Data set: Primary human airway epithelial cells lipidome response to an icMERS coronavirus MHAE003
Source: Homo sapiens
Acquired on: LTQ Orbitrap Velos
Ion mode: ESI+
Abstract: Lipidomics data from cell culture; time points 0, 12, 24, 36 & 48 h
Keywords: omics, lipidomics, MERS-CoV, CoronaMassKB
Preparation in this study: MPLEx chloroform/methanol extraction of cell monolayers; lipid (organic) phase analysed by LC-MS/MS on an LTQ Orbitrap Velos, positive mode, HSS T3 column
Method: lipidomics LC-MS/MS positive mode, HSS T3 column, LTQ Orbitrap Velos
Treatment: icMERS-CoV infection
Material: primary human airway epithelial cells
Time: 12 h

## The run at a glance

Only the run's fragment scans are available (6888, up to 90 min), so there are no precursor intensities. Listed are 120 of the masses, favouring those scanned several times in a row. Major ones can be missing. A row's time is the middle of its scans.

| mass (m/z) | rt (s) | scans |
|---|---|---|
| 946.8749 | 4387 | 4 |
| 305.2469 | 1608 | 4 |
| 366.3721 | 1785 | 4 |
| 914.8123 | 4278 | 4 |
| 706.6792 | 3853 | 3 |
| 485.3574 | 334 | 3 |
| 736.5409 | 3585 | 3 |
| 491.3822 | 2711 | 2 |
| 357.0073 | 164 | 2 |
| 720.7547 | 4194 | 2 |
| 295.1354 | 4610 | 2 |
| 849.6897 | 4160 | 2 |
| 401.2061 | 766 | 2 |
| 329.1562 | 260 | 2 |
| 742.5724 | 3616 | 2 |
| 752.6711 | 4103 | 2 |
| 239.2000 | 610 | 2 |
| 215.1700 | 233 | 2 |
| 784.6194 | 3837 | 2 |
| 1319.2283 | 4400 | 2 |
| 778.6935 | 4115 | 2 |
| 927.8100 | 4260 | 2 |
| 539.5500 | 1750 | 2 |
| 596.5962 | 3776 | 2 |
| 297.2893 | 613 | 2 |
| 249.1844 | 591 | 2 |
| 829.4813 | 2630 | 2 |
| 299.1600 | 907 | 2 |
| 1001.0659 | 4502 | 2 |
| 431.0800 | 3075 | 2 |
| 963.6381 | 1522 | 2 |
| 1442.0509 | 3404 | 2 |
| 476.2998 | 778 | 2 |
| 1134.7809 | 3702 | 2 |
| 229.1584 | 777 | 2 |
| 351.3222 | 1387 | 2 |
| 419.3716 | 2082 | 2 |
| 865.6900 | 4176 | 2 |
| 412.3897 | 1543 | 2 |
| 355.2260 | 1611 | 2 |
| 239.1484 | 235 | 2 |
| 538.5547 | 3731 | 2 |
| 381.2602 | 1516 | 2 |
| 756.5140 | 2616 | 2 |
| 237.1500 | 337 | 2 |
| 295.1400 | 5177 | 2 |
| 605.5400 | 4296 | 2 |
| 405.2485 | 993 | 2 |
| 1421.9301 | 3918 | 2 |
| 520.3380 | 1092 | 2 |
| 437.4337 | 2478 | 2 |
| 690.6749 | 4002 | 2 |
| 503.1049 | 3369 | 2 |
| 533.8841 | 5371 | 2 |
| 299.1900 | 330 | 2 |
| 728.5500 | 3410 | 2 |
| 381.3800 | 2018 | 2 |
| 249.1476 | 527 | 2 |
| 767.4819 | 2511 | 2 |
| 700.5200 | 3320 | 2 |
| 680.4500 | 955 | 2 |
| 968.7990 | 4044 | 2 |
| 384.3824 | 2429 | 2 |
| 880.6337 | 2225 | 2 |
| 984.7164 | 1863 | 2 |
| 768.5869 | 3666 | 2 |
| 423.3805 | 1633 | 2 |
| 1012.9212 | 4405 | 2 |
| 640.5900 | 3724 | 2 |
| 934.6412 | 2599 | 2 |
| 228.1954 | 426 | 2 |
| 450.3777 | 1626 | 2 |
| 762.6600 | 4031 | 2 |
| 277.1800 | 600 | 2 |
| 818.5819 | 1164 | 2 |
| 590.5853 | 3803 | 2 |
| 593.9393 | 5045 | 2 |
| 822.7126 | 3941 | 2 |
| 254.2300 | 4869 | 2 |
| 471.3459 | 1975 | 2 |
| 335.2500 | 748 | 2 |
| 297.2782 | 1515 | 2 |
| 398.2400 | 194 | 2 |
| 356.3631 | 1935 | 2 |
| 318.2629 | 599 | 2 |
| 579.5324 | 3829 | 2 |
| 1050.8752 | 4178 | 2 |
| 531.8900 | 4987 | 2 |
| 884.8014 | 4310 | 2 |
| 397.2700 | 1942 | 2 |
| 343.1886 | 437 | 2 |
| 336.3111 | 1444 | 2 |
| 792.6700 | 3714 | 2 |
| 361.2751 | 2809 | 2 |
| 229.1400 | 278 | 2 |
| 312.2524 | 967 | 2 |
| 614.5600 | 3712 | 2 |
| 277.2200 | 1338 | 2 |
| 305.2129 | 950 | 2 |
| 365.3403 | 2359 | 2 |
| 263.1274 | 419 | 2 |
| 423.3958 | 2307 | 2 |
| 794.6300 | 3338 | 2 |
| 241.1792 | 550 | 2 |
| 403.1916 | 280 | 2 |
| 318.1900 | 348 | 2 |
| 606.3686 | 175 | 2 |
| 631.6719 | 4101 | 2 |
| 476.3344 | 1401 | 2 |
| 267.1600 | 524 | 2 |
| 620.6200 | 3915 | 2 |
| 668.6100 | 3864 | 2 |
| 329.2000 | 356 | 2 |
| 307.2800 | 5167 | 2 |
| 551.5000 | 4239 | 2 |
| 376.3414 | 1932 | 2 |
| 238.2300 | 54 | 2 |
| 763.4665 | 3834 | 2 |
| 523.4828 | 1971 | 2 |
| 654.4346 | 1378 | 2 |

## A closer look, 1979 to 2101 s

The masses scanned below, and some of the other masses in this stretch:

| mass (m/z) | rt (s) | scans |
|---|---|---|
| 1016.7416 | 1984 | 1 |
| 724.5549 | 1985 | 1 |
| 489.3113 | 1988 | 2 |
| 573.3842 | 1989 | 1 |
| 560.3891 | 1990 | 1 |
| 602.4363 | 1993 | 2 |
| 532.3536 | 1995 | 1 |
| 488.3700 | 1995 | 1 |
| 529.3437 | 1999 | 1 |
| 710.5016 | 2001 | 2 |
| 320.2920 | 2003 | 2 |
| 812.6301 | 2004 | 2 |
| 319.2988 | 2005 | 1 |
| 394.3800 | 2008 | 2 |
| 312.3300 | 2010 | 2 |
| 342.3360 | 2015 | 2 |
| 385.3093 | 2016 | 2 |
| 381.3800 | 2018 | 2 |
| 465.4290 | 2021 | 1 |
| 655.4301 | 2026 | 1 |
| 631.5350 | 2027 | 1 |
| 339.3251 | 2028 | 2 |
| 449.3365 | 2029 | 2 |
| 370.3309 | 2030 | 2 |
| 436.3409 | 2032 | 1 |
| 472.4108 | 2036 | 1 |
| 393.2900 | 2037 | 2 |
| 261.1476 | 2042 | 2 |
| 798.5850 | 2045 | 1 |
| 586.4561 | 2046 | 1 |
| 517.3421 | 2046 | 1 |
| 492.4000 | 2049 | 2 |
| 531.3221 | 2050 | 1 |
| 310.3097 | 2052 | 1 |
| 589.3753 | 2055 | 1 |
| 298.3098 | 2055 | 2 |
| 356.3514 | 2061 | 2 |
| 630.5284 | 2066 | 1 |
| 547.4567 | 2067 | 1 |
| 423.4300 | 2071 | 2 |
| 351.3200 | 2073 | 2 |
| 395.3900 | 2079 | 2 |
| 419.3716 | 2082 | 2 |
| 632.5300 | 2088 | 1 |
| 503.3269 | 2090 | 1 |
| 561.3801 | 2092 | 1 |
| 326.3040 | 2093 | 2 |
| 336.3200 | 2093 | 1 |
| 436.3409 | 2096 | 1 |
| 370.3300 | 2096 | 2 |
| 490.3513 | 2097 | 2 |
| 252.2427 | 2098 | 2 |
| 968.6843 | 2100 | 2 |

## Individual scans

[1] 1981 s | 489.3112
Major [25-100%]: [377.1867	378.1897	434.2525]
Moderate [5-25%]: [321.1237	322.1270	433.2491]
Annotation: The ion is C29H46O4P+. A better scan would help confirm this. Some main peaks are unassigned, so the spectrum may be mixed.

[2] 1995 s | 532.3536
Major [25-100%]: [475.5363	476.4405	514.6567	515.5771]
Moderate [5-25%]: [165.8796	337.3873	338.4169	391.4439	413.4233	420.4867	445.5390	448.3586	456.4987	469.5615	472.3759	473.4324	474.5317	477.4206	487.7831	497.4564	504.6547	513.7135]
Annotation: Best ion formula, uncertain: C31H51NO4P+. This ion alone may not settle the call. Some main peaks are unassigned, so the spectrum may be mixed.

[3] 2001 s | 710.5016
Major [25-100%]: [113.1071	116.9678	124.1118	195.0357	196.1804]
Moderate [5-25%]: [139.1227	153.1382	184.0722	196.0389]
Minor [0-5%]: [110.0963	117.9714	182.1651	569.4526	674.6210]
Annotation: Fragments with one fitting formula: 153.1382 C9H17N2+, 139.1227 C8H15N2+, 124.1118 C8H14N+, 113.1071 C6H13N2+.

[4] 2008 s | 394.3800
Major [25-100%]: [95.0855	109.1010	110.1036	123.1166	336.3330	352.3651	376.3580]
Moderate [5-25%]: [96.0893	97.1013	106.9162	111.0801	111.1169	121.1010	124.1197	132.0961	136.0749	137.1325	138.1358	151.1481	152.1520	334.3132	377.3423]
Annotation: Fragments with one fitting formula: 123.1166 C9H15+, 121.1010 C9H13+, 109.1010 C8H13+, 97.1013 C7H13+, 95.0855 C7H11+.

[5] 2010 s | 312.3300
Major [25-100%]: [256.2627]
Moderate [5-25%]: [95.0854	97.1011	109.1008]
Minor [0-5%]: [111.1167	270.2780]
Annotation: Fragments with one fitting formula: 109.1008 C8H13+, 97.1011 C7H13+, 95.0854 C7H11+.

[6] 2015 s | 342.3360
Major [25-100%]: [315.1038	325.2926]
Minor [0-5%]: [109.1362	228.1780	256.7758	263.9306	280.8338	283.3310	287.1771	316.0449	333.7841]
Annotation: Best ion formula, uncertain: C21H44NO2+. Some main peaks are unassigned, so the spectrum may be mixed.

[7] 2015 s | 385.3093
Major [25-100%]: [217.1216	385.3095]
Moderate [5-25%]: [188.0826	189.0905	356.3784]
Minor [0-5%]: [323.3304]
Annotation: Formula candidates: C26H41O2+, score 0.75. Under C26H41O2+: assigned product ions: 217.1216 C14H17O2+, 189.0905 C12H13O2+.

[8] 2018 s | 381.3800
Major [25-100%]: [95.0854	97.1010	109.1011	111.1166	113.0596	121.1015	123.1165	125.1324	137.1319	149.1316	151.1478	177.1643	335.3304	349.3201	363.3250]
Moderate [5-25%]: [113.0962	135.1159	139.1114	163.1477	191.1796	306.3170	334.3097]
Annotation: Fragments with one fitting formula: 151.1478 C11H19+, 123.1165 C9H15+, 109.1011 C8H13+, 97.1010 C7H13+, 95.0854 C7H11+.

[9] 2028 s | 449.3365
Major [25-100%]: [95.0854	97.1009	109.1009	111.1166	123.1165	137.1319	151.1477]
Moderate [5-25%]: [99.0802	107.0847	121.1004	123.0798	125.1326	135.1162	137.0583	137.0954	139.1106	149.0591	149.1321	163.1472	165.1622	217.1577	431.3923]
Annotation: Formula candidates: C26H45N2O4+, score 0.63. Top candidate: [M+H]+ of C26H44N2O4. Under C26H45N2O4+: assigned product ions: 151.1477 C11H19+, 137.1319 C10H17+, 123.1165 C9H15+, 109.1009 C8H13+, 97.1009 C7H13+, 95.0854 C7H11+.

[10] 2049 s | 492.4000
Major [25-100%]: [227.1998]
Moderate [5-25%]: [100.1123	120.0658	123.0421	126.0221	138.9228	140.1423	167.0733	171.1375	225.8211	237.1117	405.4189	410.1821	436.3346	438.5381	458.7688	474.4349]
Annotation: Fragments with one fitting formula: 140.1423 C9H18N+, 120.0658 C4H10NO3+, 100.1123 C6H14N+. Formula candidates: C30H54NO4+, score 0.13.

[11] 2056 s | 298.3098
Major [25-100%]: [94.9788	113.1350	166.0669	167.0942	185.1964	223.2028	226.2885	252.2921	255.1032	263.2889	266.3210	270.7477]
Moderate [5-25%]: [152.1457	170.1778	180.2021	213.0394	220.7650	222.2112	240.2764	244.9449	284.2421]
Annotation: The ion is C19H40NO+. Some main peaks are unassigned, so the spectrum may be mixed.

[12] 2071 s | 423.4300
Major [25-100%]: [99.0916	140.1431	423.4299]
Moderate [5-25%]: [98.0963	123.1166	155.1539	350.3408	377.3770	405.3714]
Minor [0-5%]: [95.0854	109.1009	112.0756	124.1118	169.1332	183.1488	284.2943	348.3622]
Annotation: Assigned ions: 140.1431 C9H18N+, 123.1166 C9H15+, 99.0916 C5H11N2+. [M+H]+ of C27H54N2O; a weak lead is N-(2,2,6,6-tetramethylpiperidin-4-yl)octadecanamide, CCCCCCCCCCCCCCCCCC(=O)NC1CC(C)(C)NC(C)(C)C1 or something close to it.

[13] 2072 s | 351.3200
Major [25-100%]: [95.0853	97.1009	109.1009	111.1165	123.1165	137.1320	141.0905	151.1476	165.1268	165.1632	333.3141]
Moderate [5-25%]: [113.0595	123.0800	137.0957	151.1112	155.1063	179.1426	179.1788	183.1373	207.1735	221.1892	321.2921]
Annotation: Fragments with one fitting formula: 137.1320 C10H17+, 123.1165 C9H15+, 109.1009 C8H13+, 97.1009 C7H13+, 95.0853 C7H11+.

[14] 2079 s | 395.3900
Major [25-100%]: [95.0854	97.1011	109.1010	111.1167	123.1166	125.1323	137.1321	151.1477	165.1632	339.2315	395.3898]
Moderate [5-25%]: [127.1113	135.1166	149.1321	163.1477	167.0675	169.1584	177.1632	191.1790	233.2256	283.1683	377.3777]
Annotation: Peaks explained: 123.1166 C9H15+, 111.1167 C8H15+, 109.1010 C8H13+, 97.1011 C7H13+. C26H51O2+; most likely C26H50O2 as [M+H]+. No structure assigned.

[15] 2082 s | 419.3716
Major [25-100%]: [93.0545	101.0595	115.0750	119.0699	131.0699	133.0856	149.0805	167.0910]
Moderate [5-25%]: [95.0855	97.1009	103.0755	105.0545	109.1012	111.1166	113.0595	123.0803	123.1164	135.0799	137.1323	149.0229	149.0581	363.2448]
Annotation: Fragments: 149.0805 C6H13O4+, 131.0699 C6H11O3+, 115.0750 C6H11O2+. C24H51O5+; most likely C24H50O5 as [M+H]+. No structure assigned. Class: Glycerolipids.
Ranked candidates for C24H50O5 [M+H]+:
CC(C)CCCCCCCCCCCCCCCOCC(O)COCC(O)CO 0.17
CCCCCCC(C)CCCCCCCCCCOCC(O)COCC(O)CO 0.10
3-(2-hydroxy-3-octadecoxypropoxy)propane-1,2-diol, CCCCCCCCCCCCCCCCCCOCC(O)COCC(O)CO 0.08
other 0.65

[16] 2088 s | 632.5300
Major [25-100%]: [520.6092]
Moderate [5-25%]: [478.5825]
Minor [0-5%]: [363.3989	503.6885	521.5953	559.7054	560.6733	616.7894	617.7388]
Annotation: Reads as inorganic or metal-containing ion. A better scan would help confirm this.

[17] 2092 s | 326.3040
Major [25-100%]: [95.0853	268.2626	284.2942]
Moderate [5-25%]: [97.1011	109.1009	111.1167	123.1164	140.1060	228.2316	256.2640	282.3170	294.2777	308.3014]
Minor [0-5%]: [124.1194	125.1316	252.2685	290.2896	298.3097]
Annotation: Losses from the precursor: C2H2O to 284.2942. Fragments: 284.2942 C18H38NO+, 268.2626 C17H34NO+. C20H40NO2+; most likely C20H39NO2 as [M+H]+. No structure assigned.

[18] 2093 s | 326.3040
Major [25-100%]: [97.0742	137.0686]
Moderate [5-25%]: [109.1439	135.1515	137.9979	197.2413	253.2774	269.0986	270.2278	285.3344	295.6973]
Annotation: The ion is C20H40NO2+. Some main peaks are unassigned, so the spectrum may be mixed.

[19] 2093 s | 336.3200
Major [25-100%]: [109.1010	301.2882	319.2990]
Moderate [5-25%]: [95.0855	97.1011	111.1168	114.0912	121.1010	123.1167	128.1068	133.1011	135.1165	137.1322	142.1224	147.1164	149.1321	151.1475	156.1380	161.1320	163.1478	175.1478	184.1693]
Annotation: Fragments with one fitting formula: 135.1165 C10H15+, 123.1167 C9H15+, 109.1010 C8H13+, 97.1011 C7H13+, 95.0855 C7H11+.

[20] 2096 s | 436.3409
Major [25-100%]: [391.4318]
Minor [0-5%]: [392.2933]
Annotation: Best ion formula, uncertain: C26H46NO4+. Some main peaks are unassigned, so the spectrum may be mixed.

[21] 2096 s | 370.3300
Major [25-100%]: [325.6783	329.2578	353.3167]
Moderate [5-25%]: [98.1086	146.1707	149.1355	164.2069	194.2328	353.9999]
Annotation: The ion is C22H44NO3+. A better scan would help confirm this. Some main peaks are unassigned, so the spectrum may be mixed.

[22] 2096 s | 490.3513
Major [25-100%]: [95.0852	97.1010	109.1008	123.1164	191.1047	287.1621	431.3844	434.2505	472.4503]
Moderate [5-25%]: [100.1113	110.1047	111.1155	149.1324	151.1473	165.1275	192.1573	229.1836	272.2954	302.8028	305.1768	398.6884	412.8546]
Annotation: Fragment formulas: 287.1621 C18H23O3+, 123.1164 C9H15+, 109.1008 C8H13+, 100.1113 C6H14N+, 97.1010 C7H13+, 95.0852 C7H11+. Best ion formula, uncertain: C29H48NO5+.

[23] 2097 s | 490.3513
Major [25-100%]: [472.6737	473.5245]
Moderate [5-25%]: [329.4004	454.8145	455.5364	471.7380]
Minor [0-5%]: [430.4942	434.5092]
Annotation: Best ion formula, uncertain: C29H48NO5+. A better scan would help confirm this. Some main peaks are unassigned, so the spectrum may be mixed.

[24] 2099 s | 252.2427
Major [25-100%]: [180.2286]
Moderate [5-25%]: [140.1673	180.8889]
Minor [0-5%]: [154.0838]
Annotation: The ion is C15H30N3+. A better scan would help confirm this. Some main peaks are unassigned, so the spectrum may be mixed.

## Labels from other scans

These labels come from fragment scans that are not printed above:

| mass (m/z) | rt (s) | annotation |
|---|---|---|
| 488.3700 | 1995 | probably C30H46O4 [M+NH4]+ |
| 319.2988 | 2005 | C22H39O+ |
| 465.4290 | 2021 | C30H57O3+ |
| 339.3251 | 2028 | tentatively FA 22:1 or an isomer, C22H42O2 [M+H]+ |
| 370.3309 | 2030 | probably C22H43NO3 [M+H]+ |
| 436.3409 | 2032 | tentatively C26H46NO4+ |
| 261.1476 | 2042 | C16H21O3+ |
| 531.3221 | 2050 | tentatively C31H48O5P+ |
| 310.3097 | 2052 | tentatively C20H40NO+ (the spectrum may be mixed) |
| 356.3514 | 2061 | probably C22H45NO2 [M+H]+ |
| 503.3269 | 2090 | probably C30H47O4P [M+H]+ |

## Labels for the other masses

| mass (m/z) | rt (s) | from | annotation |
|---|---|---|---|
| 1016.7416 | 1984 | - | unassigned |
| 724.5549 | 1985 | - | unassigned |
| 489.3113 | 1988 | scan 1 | probably C29H46O4P+ (the spectrum may be mixed) |
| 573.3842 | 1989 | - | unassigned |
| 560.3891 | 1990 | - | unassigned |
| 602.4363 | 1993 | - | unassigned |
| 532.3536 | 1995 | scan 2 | tentatively C31H51NO4P+ (the spectrum may be mixed) |
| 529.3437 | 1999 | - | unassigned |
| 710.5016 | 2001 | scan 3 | unassigned |
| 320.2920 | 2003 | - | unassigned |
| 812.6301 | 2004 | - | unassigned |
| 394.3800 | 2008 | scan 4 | unassigned |
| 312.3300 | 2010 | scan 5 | unassigned |
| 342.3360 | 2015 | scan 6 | tentatively C21H44NO2+ (the spectrum may be mixed) |
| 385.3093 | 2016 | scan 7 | unassigned |
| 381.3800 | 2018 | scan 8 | unassigned |
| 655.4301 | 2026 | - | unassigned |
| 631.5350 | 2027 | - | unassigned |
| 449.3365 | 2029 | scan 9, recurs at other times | unassigned (perhaps background, or a peak's tail) |
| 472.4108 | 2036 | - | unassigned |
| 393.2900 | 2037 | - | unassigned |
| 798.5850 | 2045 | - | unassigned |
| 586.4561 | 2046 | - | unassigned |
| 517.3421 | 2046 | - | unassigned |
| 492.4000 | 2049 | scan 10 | unassigned |
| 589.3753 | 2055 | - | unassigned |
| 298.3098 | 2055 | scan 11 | probably C19H40NO+ (the spectrum may be mixed) |
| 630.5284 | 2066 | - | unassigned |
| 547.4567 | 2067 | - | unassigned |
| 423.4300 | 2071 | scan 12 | tentatively N-(2,2,6,6-tetramethylpiperidin-4-yl)octadecanamide or an isomer, C27H54N2O [M+H]+, usually a lab contaminant |
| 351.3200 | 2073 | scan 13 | unassigned |
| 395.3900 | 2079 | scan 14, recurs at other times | probably C26H50O2 [M+H]+ (perhaps background, or a peak's tail) |
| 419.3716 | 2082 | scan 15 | probably C24H50O5 [M+H]+ |
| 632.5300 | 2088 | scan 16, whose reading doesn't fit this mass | unassigned |
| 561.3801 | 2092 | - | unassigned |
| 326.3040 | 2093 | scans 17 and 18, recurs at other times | probably C20H39NO2 [M+H]+ (perhaps background, or a peak's tail) |
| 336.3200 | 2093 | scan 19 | unassigned |
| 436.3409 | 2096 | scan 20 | tentatively C26H46NO4+ (the spectrum may be mixed) |
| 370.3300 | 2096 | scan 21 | probably C22H44NO3+ (the spectrum may be mixed) |
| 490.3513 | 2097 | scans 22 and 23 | tentatively C29H48NO5+ |
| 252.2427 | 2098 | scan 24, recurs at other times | probably C15H30N3+ (the spectrum may be mixed) (perhaps background, or a peak's tail) |
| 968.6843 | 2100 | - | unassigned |